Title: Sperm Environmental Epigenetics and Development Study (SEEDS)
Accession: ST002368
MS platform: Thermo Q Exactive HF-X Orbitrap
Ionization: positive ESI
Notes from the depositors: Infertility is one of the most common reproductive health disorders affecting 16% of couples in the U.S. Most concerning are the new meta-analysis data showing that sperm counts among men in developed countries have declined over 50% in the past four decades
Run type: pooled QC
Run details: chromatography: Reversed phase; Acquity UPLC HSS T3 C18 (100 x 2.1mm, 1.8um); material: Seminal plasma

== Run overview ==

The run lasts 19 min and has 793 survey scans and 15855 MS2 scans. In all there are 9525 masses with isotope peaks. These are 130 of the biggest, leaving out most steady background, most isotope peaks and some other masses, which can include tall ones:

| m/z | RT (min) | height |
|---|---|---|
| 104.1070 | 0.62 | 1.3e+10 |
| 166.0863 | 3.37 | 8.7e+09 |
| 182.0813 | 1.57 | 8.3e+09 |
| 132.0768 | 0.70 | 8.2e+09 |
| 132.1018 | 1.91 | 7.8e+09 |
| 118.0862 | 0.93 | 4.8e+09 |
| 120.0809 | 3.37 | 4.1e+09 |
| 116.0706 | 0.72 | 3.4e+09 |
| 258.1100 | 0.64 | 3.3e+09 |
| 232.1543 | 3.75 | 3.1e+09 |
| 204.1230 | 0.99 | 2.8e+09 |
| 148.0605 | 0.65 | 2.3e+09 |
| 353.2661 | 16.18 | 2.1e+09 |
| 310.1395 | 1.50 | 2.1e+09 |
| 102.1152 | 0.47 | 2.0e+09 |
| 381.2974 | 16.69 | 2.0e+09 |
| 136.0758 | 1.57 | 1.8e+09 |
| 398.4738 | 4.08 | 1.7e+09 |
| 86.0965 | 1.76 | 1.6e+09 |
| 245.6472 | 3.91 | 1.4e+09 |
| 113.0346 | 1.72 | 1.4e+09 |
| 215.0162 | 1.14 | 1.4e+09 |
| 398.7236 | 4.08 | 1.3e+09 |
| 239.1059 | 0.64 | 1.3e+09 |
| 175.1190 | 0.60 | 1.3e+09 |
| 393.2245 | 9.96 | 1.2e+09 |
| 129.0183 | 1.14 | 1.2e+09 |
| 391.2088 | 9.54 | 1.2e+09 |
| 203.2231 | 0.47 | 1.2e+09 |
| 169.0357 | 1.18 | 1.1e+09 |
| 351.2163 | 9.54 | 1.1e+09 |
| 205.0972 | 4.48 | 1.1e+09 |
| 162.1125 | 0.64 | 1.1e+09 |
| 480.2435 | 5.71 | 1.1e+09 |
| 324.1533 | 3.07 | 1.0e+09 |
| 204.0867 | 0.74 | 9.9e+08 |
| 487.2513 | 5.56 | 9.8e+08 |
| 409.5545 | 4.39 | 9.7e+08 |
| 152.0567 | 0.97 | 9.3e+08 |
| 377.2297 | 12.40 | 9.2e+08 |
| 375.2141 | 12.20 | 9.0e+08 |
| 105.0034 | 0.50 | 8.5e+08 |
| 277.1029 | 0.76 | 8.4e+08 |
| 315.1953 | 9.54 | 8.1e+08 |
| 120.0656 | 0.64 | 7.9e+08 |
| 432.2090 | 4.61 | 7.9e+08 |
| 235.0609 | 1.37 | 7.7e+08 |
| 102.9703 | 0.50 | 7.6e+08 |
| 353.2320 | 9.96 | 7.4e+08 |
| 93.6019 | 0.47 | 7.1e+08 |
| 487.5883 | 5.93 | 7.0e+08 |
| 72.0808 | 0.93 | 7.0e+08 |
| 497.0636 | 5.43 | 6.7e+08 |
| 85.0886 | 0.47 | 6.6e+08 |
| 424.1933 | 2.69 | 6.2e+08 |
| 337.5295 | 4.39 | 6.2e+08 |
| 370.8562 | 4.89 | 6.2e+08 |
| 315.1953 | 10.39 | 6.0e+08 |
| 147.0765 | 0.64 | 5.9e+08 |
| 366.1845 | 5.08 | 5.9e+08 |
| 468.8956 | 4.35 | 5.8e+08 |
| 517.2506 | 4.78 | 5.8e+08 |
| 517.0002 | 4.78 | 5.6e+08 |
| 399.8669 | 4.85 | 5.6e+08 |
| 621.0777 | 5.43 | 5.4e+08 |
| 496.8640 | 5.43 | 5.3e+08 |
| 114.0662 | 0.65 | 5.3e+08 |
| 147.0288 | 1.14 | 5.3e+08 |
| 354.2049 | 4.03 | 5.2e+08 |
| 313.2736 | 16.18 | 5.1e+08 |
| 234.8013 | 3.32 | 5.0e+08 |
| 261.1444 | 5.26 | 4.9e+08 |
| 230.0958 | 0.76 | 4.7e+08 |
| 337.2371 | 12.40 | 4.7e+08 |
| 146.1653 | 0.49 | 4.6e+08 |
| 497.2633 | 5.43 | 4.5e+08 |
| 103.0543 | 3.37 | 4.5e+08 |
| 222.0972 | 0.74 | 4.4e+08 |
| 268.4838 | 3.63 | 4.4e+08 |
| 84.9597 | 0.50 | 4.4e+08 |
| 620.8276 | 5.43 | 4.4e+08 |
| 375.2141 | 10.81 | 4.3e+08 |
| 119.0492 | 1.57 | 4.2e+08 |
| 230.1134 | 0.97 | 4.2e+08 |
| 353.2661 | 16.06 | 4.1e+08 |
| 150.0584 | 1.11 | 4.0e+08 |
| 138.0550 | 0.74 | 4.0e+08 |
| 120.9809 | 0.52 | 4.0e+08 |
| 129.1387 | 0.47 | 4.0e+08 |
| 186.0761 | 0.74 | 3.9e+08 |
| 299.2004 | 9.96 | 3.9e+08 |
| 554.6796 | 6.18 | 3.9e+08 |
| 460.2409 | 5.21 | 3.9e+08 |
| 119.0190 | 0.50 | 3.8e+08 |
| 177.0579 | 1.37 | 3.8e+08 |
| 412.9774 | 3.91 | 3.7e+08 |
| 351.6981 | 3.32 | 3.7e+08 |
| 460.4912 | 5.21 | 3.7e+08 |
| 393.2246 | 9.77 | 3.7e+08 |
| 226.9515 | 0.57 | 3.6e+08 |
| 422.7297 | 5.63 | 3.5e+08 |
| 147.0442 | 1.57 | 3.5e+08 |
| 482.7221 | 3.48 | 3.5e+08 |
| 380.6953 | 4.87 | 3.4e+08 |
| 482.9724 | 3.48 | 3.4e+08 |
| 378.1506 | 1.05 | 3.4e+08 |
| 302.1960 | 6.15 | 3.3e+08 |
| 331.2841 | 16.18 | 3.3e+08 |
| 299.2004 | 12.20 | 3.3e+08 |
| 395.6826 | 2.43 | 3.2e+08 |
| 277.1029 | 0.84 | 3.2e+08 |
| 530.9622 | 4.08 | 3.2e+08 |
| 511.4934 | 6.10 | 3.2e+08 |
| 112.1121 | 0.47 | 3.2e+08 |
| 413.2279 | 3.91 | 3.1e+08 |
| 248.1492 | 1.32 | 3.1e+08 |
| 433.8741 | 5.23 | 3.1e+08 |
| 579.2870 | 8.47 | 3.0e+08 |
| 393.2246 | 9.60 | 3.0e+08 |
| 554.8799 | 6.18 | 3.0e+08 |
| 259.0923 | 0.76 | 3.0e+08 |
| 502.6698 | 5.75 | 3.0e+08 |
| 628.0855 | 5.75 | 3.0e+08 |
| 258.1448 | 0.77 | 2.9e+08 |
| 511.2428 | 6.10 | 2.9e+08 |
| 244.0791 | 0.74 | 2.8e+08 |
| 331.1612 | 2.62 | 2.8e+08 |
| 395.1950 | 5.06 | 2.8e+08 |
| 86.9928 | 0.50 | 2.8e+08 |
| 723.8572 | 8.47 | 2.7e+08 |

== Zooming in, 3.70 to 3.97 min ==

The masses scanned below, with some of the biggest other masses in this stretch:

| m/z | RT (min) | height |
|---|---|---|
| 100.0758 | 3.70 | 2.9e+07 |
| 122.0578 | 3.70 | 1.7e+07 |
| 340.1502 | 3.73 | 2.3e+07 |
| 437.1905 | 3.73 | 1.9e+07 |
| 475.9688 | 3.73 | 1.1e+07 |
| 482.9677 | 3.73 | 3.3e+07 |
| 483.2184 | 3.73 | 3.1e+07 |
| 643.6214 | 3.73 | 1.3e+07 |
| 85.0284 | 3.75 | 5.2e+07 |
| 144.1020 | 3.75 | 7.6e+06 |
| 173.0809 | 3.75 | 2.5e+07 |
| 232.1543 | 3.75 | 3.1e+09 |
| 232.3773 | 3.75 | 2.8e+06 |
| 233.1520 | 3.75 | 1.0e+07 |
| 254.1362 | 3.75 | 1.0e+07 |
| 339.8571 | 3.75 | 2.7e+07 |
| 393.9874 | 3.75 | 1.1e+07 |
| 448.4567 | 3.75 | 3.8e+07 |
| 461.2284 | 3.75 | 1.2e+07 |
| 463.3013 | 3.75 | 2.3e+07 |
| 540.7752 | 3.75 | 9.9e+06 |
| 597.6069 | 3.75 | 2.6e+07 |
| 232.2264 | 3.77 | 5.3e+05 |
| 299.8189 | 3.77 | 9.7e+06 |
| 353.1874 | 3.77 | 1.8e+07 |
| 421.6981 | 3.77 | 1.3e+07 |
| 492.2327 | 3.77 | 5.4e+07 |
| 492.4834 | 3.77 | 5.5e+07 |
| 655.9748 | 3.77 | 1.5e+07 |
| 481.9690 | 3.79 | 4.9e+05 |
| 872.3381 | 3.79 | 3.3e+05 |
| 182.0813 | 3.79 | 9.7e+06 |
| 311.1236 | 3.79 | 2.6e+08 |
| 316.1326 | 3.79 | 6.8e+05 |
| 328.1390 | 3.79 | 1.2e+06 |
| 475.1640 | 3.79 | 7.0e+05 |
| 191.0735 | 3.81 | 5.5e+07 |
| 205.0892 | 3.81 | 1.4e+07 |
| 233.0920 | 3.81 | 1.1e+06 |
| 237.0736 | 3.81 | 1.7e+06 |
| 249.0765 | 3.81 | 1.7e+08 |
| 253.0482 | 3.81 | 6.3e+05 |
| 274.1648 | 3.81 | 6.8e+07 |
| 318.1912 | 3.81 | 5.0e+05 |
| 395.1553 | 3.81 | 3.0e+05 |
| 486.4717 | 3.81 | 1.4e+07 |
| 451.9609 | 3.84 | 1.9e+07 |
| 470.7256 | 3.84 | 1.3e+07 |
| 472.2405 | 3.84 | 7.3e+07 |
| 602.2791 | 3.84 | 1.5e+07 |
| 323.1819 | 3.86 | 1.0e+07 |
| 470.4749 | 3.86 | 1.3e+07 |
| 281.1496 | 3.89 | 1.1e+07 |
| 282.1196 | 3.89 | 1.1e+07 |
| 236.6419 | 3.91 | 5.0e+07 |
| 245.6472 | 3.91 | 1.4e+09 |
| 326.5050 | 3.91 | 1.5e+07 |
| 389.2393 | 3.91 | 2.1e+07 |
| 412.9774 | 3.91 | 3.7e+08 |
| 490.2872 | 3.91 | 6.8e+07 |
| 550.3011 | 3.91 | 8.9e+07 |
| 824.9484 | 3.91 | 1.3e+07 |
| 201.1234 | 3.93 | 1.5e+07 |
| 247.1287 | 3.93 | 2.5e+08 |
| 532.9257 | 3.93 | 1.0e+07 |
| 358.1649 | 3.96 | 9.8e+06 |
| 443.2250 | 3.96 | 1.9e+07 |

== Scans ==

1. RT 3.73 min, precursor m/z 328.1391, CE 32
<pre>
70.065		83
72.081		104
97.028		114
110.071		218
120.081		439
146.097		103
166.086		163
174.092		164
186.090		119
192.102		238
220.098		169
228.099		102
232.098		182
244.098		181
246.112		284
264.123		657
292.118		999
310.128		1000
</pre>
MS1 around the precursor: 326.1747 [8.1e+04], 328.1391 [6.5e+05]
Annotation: Ion C15H22NO7+, likely [M+H]+ of C15H21NO7; structure open. Class: Carboxylic acids and derivatives.
Chance of each structure for C15H21NO7 [M+H]+:
O=CC(NC(Cc1ccccc1)C(=O)O)C(O)C(O)C(O)CO, p=0.31
NC(Cc1ccccc1)C(=O)OC(C=O)C(O)C(O)C(O)CO, p=0.06
not listed, p=0.63
Annotated peaks:
310.128: C15H20NO6+
292.118: C15H18NO5+
264.123: C14H18NO4+
244.098: C14H14NO3+
232.098: C13H14NO3+
228.099: C11H16O5+•
220.098: C12H14NO3+
192.102: C11H14NO2+
174.092: C11H12NO+
166.086: C9H12NO2+
146.097: C10H12N+
120.081: C8H10N+
97.028: C5H5O2+
72.081: C4H10N+
70.065: C4H8N+

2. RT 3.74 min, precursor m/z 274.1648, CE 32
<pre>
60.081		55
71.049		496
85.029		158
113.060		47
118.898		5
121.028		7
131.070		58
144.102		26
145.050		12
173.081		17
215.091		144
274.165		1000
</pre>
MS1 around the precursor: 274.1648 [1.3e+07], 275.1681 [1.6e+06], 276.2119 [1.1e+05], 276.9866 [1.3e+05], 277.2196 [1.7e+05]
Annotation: Ion C13H24NO5+, likely [M+H]+ of C13H23NO5; structure open.
Annotated peaks:
274.165: C13H24NO5+ precursor
215.091: C10H15O5+
144.102: C7H14NO2+
131.070: C6H11O3+
113.060: C6H9O2+
85.029: C4H5O2+
71.049: C4H7O+
60.081: C3H10N+

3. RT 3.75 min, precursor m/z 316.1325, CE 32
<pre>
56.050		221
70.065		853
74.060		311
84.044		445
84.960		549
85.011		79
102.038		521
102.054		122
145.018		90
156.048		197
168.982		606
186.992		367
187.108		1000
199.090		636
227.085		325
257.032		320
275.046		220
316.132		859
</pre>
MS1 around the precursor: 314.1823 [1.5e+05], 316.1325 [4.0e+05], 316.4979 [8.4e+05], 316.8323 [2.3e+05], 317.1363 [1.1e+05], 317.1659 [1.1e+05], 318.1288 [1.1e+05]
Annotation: Formula candidates: C13H22N3O4S+ 0.53. The first would be C13H21N3O4S as [M+H]+. Assuming C13H22N3O4S+: peaks explained: 227.085 C10H15N2O2S+, 199.090 C9H15N2OS+, 187.108 C8H15N2O3+, 156.048 C7H10NOS+, 102.038 C4H8NS+, 85.011 C4H5S+, 84.044 C4H6NO+, 74.060 C3H8NO+, 70.065 C4H8N+, 56.050 C3H6N+. The spectrum may be mixed.

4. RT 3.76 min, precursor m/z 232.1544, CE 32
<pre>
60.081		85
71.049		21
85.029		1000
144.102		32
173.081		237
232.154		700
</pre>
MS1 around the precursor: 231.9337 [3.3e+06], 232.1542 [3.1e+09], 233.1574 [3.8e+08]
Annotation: CAR 4:0, C11H22NO4, [M]+ (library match). The spectrum gives chain length, not branching or attachment site. Class: acylcarnitine.
Annotated peaks:
232.154: C11H22NO4+ precursor
173.081: C8H13O4+
144.102: C7H14NO2+
85.029: C4H5O2+
71.049: C4H7O+
60.081: C3H10N+

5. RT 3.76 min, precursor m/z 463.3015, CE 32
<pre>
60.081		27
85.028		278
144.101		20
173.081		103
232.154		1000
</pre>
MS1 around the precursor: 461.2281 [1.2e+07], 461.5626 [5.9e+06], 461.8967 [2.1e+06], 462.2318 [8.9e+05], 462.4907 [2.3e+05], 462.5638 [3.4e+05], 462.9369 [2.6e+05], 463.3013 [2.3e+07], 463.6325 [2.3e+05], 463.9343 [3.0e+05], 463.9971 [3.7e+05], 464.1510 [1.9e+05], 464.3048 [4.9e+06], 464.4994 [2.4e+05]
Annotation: The ion is C22H43N2O8+.
Annotated peaks:
232.154: C11H22NO4+
173.081: C8H13O4+
85.028: C4H5O2+

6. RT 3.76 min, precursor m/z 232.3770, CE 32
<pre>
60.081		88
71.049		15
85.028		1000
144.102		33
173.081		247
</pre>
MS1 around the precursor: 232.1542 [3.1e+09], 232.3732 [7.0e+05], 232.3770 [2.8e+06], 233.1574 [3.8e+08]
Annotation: Unknown. The spectrum may be mixed.

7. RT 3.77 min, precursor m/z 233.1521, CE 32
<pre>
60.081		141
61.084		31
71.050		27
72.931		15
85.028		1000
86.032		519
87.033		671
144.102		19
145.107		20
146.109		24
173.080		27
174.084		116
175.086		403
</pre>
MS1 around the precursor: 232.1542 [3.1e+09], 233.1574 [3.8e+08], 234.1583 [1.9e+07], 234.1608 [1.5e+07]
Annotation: Small ions: 85.028 C4H5O2+, 60.081 C3H10N+. Commonly read as 85.028 (the acylcarnitine marker), though other structures fit. The spectrum may be mixed.

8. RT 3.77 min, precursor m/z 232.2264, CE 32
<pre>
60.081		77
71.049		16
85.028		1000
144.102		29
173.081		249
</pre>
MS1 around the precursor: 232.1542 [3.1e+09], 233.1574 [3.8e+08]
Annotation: Small ions: 60.081 C3H10N+. Formula candidates: C13H30NO2+ 0.10. The spectrum may be mixed.

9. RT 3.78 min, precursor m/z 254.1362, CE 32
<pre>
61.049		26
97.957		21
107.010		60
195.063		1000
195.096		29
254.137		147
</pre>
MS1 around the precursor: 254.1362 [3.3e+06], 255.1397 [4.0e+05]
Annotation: The ion is C11H21NNaO4+.
Annotated peaks:
254.137: C11H21NNaO4+ precursor
195.063: C8H12NaO4+
107.010: C4H4NaO2+

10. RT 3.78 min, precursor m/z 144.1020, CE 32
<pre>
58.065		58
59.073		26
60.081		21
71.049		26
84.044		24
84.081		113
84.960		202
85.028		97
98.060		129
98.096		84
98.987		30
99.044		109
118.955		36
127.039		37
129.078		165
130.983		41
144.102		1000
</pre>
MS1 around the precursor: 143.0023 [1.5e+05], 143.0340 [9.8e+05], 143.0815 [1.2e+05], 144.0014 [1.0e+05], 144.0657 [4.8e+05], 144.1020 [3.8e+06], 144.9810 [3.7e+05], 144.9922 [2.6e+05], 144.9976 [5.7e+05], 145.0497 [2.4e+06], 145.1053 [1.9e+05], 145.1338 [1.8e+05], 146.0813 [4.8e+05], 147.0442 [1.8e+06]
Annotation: The ion is C7H14NO2+.
Annotated peaks:
144.102: C7H14NO2+ precursor
99.044: C5H7O2+
98.096: C6H12N+
98.060: C5H8NO+
85.028: C4H5O2+
84.081: C5H10N+
84.044: C4H6NO+
71.049: C4H7O+
60.081: C3H10N+
58.065: C3H8N+

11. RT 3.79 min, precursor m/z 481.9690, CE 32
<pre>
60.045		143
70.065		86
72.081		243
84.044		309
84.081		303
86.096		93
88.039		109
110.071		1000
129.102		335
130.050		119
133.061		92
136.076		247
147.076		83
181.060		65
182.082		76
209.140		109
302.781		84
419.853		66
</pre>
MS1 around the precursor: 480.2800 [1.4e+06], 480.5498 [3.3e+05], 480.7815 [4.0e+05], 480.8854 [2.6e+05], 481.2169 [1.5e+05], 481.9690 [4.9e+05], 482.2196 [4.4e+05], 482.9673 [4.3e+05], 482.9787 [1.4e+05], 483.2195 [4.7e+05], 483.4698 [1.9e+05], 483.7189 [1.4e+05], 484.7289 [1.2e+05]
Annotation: Small ions: 147.076 C5H11N2O3+, 136.076 C8H10NO+, 130.050 C5H8NO3+, 129.102 C6H13N2O+, 110.071 C5H8N3+, 88.039 C3H6NO2+, 86.096 C5H12N+, 84.081 C5H10N+, 84.044 C4H6NO+, 72.081 C4H10N+, 70.065 C4H8N+, 60.045 C2H6NO+. Commonly read as 136.076 (tyrosine immonium), 110.071 (histidine immonium), 84.081 (lysine or pipecolate immonium), though other structures fit.

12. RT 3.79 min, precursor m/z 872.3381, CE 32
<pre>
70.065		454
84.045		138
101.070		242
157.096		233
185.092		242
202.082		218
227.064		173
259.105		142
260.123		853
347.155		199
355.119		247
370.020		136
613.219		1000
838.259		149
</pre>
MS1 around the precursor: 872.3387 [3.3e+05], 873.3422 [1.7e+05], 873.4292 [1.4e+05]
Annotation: Small ions: 101.070 C4H9N2O+, 84.045 C4H6NO+, 70.065 C4H8N+. Commonly read as 70.065 (proline immonium), though other structures fit.

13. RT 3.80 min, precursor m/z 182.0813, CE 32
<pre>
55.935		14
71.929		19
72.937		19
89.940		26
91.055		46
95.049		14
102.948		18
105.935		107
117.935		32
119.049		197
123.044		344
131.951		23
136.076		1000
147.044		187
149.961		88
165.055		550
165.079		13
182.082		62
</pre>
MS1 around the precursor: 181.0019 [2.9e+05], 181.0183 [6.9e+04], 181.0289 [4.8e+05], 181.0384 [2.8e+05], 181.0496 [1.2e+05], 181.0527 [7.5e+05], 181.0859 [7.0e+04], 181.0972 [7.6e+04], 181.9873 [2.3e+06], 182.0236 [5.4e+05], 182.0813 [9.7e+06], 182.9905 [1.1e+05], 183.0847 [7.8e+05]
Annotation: C9H11NO3, seen as [M+H]+. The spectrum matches Tyrosine, c1(O)ccc(CC(N)C(=O)O)cc1 (MSI level 2). Belongs to Organic acids and derivatives > Carboxylic acids and derivatives.
Annotated peaks:
182.082: C9H12NO3+ precursor
165.055: C9H9O3+
147.044: C9H7O2+
136.076: C8H10NO+
123.044: C7H7O2+
119.049: C8H7O+
95.049: C6H7O+
91.055: C7H7+

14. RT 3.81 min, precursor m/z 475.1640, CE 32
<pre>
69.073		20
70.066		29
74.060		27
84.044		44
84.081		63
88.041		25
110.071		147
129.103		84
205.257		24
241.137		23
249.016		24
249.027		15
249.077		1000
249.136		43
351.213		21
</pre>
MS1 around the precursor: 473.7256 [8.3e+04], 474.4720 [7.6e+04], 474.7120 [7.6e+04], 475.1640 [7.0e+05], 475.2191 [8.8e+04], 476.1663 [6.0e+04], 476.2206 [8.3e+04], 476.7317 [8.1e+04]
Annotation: Small ions: 129.103 C6H13N2O+, 110.071 C5H8N3+, 84.081 C5H10N+. Formula candidates: C16H28N4NaO11+ 0.21.

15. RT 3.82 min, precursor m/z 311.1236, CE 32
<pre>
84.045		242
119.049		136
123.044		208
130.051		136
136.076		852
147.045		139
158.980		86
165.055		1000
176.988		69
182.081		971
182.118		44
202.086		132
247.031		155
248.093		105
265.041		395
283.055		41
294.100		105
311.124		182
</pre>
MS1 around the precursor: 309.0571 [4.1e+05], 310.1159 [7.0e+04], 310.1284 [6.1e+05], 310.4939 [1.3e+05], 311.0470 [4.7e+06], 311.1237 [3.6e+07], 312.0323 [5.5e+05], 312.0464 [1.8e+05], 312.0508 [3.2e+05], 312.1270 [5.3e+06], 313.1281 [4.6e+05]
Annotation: Level 2: Glutamyltyrosine | C14H18N2O6 | [M+H]+ | NC(CCC(=O)NC(Cc1ccc(O)cc1)C(=O)O)C(=O)O. Compound class: Organic acids and derivatives > Carboxylic acids and derivatives.
Annotated peaks:
311.124: C14H19N2O6+ precursor
202.086: C12H12NO2+
182.081: C9H12NO3+
165.055: C9H9O3+
147.045: C9H7O2+
136.076: C8H10NO+ tyrosine immonium
130.051: C5H8NO3+
123.044: C7H7O2+
119.049: C8H7O+
84.045: C4H6NO+

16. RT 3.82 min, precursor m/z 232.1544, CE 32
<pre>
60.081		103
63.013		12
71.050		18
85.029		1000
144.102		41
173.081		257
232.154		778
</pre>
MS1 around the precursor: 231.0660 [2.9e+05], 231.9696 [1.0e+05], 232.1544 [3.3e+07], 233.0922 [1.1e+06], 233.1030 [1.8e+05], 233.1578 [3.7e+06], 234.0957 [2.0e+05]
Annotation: Elutes with scan 9, and the two masses fit one molecule, C11H21NO4, as [M+Na]+ there and [M+H]+ here. From this scan alone: CAR 4:0, C11H22NO4, [M]+ (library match). Belongs to acylcarnitine.
Annotated peaks:
232.154: C11H22NO4+ precursor
173.081: C8H13O4+
144.102: C7H14NO2+
85.029: C4H5O2+
71.050: C4H7O+
60.081: C3H10N+

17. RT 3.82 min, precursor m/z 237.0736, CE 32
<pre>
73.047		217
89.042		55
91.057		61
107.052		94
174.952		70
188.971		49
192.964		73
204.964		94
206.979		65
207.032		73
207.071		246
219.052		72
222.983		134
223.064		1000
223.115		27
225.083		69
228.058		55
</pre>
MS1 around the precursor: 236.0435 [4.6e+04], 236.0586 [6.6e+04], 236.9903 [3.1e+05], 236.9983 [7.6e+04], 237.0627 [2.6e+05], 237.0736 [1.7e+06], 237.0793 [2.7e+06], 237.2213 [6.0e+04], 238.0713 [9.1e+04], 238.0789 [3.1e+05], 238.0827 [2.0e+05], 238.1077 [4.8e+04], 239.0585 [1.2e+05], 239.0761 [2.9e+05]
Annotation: Reads as siloxane background ion. The spectrum may be mixed.

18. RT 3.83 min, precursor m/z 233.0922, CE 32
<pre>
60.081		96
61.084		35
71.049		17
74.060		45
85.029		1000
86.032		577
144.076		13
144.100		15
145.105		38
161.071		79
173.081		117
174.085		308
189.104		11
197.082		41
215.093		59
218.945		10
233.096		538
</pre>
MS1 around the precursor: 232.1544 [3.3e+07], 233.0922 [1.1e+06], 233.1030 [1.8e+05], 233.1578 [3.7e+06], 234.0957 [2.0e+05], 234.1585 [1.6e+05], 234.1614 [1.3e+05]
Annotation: Ion formula probably C12H13N2O3+. The spectrum may be mixed.

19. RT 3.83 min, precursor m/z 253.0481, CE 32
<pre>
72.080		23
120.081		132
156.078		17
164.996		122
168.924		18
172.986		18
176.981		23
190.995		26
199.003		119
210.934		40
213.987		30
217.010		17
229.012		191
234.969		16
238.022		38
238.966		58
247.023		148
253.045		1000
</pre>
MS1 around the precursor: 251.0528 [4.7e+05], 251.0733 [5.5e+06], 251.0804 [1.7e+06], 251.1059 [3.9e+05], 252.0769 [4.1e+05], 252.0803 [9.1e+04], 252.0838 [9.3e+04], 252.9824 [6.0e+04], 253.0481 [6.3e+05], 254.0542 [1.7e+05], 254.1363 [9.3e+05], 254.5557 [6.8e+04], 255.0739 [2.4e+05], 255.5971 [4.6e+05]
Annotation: Small ions: 120.081 C8H10N+, 72.080 C4H10N+. Commonly read as 120.081 (phenylalanine immonium), though other structures fit.

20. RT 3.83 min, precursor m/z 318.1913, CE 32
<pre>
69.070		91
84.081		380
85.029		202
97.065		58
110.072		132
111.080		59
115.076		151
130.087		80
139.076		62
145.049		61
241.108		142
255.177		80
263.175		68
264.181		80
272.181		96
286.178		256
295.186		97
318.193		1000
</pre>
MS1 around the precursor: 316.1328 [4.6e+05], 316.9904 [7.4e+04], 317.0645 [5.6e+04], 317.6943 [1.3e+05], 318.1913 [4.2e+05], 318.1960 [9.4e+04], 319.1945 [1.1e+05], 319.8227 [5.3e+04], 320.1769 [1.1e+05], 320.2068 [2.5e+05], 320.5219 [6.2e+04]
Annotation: Level 3: CAR 8:1;O2 | C15H27NO6 | [M+H]+.
Annotated peaks:
318.193: C15H28NO6+ precursor
264.181: C12H26NO5+
241.108: C12H17O5+
145.049: C6H9O4+
139.076: C8H11O2+
130.087: C6H12NO2+
115.076: C6H11O2+
111.080: C7H11O+
97.065: C6H9O+
85.029: C4H5O2+
84.081: C5H10N+
69.070: C5H9+

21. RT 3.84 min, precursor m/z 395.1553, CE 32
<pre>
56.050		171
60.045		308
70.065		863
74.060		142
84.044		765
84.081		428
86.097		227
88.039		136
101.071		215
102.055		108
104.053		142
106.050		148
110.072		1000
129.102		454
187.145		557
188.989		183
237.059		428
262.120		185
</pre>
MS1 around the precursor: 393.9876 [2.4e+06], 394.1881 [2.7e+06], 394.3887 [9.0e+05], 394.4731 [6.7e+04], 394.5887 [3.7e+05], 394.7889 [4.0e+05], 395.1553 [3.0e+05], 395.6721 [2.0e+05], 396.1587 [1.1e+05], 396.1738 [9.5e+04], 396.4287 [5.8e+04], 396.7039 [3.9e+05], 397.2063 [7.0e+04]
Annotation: Small ions: 110.072 C5H8N3+, 106.050 C3H8NO3+, 102.055 C4H8NO2+, 101.071 C4H9N2O+, 88.039 C3H6NO2+, 86.097 C5H12N+, 84.081 C5H10N+, 84.044 C4H6NO+, 74.060 C3H8NO+, 70.065 C4H8N+, 60.045 C2H6NO+, 56.050 C3H6N+. Commonly read as 110.072 (histidine immonium), 86.097 (leucine or isoleucine immonium), 84.081 (lysine or pipecolate immonium), though other structures fit. The spectrum may be mixed.

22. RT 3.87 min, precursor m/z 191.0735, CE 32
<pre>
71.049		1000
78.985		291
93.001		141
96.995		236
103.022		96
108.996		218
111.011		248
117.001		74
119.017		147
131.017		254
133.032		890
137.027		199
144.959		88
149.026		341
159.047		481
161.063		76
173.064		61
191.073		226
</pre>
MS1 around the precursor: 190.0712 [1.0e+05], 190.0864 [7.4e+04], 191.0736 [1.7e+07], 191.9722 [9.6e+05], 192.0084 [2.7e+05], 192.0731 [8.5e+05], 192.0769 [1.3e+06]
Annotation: Precursor ion composition C8H15O3S+; no structure assigned.
Annotated peaks:
191.073: C8H15O3S+ precursor
173.064: C8H13O2S+
161.063: C7H13O2S+
159.047: C7H11O2S+
149.026: C5H9O3S+
137.027: C4H9O3S+
133.032: C5H9O2S+
131.017: C5H7O2S+
119.017: C4H7O2S+
117.001: C4H5O2S+
111.011: C2H7O3S+
108.996: C2H5O3S+
103.022: C4H7OS+
96.995: CH5O3S+
93.001: C2H5O2S+
78.985: CH3O2S+
71.049: C4H7O+

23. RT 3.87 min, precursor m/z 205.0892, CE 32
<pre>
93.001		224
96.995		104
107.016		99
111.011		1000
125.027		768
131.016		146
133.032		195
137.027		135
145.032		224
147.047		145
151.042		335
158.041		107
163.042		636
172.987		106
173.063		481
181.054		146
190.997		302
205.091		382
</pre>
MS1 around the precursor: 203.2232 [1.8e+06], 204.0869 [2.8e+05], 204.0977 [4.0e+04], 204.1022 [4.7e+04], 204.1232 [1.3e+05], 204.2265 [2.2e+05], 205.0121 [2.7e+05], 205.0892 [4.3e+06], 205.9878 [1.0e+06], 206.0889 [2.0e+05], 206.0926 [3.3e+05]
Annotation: Formula only (level 4): ion C9H17O3S+; adduct uncertain.
Annotated peaks:
205.091: C9H17O3S+ precursor
173.063: C8H13O2S+
163.042: C6H11O3S+
151.042: C5H11O3S+
147.047: C6H11O2S+
145.032: C6H9O2S+
137.027: C4H9O3S+
133.032: C5H9O2S+
131.016: C5H7O2S+
125.027: C3H9O3S+
111.011: C2H7O3S+
107.016: C3H7O2S+
96.995: CH5O3S+
93.001: C2H5O2S+

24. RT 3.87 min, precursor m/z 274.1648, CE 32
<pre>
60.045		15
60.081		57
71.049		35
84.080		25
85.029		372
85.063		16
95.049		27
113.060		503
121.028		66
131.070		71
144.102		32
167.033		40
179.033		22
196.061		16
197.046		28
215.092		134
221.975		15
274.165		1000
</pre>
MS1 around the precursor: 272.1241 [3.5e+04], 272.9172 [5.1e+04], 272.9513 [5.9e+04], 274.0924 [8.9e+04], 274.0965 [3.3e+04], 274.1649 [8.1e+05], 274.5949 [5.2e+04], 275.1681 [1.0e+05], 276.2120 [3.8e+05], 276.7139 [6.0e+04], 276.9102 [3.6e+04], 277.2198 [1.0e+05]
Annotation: CAR 6:1;O, C13H23NO5, [M+H]+; acylcarnitine by its class-specific fragments.
Annotated peaks:
274.165: C13H24NO5+ precursor
215.092: C10H15O5+
144.102: C7H14NO2+
131.070: C6H11O3+
121.028: C7H5O2+
113.060: C6H9O2+
95.049: C6H7O+
85.029: C4H5O2+
84.080: C5H10N+
71.049: C4H7O+
60.081: C3H10N+

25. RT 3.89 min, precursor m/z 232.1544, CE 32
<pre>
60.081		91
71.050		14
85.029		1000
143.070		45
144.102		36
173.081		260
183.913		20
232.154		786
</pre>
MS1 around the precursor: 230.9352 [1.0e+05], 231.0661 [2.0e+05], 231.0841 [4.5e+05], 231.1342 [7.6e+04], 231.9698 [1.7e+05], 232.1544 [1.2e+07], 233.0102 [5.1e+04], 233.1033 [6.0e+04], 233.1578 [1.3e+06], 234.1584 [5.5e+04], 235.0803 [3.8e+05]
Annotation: Elutes with scan 9, and the two masses fit one molecule, C11H21NO4, as [M+Na]+ there and [M+H]+ here. From this scan alone: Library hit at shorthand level: CAR 4:0 | C11H22NO4 | [M]+. Class: acylcarnitine.
Annotated peaks:
232.154: C11H22NO4+ precursor
173.081: C8H13O4+
144.102: C7H14NO2+
85.029: C4H5O2+
71.050: C4H7O+
60.081: C3H10N+

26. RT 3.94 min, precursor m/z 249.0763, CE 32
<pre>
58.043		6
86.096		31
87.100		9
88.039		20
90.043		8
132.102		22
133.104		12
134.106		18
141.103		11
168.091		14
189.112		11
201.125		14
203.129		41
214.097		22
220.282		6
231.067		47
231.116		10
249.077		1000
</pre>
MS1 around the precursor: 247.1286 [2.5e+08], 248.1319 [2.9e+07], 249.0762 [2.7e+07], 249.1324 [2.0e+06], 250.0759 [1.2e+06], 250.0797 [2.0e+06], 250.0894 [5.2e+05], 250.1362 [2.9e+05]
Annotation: Neutral losses: H2O to 231.067. Small ions: 141.103 C7H13N2O+, 132.102 C6H14NO2+, 88.039 C3H6NO2+, 86.096 C5H12N+. Commonly read as 86.096 (leucine or isoleucine immonium), though other structures fit.

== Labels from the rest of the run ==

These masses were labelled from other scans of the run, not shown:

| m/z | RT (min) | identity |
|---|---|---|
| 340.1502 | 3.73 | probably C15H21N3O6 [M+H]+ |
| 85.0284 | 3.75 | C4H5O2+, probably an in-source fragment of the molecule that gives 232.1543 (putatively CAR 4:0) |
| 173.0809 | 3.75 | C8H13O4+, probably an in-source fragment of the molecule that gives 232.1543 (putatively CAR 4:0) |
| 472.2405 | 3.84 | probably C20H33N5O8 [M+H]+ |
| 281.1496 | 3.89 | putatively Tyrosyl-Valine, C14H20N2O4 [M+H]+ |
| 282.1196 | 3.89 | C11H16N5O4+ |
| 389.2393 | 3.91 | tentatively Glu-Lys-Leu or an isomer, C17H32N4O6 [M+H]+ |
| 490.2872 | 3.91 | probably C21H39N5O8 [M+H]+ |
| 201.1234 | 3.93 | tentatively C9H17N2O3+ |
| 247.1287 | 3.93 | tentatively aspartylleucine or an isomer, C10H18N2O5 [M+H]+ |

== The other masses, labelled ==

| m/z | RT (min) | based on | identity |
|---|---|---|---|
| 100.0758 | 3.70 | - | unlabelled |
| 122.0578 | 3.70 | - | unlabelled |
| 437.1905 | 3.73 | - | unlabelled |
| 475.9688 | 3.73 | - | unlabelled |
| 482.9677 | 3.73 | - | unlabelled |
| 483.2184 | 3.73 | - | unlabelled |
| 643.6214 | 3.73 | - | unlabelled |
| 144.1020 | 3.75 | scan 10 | C7H14NO2+ |
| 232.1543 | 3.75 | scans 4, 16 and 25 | putatively CAR 4:0, C11H22NO4 [M]+ |
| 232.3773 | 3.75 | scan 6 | unlabelled |
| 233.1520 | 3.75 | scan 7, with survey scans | probably an isotope peak of 232.1543 |
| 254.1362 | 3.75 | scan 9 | C11H21NNaO4+, which with 463.3013 fits [M+Na]+ of C11H21NO4 |
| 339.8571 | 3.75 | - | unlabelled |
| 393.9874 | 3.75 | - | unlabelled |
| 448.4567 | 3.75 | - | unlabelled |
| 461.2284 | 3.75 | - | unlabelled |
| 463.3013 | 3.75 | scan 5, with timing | probably [2M+H]+ of the molecule that gives 254.1362 (C11H21NO4) |
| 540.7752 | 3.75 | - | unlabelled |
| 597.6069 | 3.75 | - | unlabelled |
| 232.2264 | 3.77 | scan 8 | unlabelled |
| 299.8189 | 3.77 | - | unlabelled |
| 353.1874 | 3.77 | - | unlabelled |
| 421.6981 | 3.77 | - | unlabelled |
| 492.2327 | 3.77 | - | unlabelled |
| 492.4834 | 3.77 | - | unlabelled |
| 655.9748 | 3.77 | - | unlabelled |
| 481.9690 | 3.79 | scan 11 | unlabelled |
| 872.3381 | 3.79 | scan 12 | unlabelled |
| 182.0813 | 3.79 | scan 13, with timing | putatively Tyrosine, C9H11NO3 [M+H]+, though it may just be an in-source fragment of the molecule that gives 311.1236 (putatively Glutamyltyrosine) |
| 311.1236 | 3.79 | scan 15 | putatively Glutamyltyrosine, C14H18N2O6 [M+H]+ |
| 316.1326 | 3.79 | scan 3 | unlabelled |
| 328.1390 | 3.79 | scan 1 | probably C15H21NO7 [M+H]+ |
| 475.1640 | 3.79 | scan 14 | unlabelled |
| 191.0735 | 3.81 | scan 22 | C8H15O3S+ |
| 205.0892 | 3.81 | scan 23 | C9H17O3S+ |
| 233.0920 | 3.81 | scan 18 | tentatively C12H13N2O3+ (the spectrum may be mixed) |
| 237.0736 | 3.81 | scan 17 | probably a siloxane background ion |
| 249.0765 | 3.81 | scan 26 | unlabelled |
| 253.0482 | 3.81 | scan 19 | unlabelled |
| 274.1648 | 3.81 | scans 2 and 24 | CAR 6:1;O, C13H23NO5 [M+H]+ |
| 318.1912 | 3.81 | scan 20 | CAR 8:1;O2, C15H27NO6 [M+H]+ |
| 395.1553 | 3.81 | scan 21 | unlabelled |
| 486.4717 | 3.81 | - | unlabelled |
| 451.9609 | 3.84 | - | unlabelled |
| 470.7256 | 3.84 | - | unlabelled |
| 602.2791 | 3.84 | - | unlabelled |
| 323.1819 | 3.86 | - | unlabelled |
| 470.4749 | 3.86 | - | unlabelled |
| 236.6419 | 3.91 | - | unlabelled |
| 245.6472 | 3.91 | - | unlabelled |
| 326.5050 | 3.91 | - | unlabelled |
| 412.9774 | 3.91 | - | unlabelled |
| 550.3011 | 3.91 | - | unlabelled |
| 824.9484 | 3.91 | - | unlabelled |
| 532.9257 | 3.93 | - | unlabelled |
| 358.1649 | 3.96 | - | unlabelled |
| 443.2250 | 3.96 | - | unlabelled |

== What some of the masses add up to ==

- At 3.75 min, 3 masses probably come from one molecule, putatively CAR 4:0 (C11H22NO4): 232.1543 [M]+, 85.0284 fragment and 173.0809 fragment.
- At 3.75 min, 2 masses probably come from one molecule, C11H21NO4: 254.1362 [M+Na]+ and 463.3013 [2M+H]+.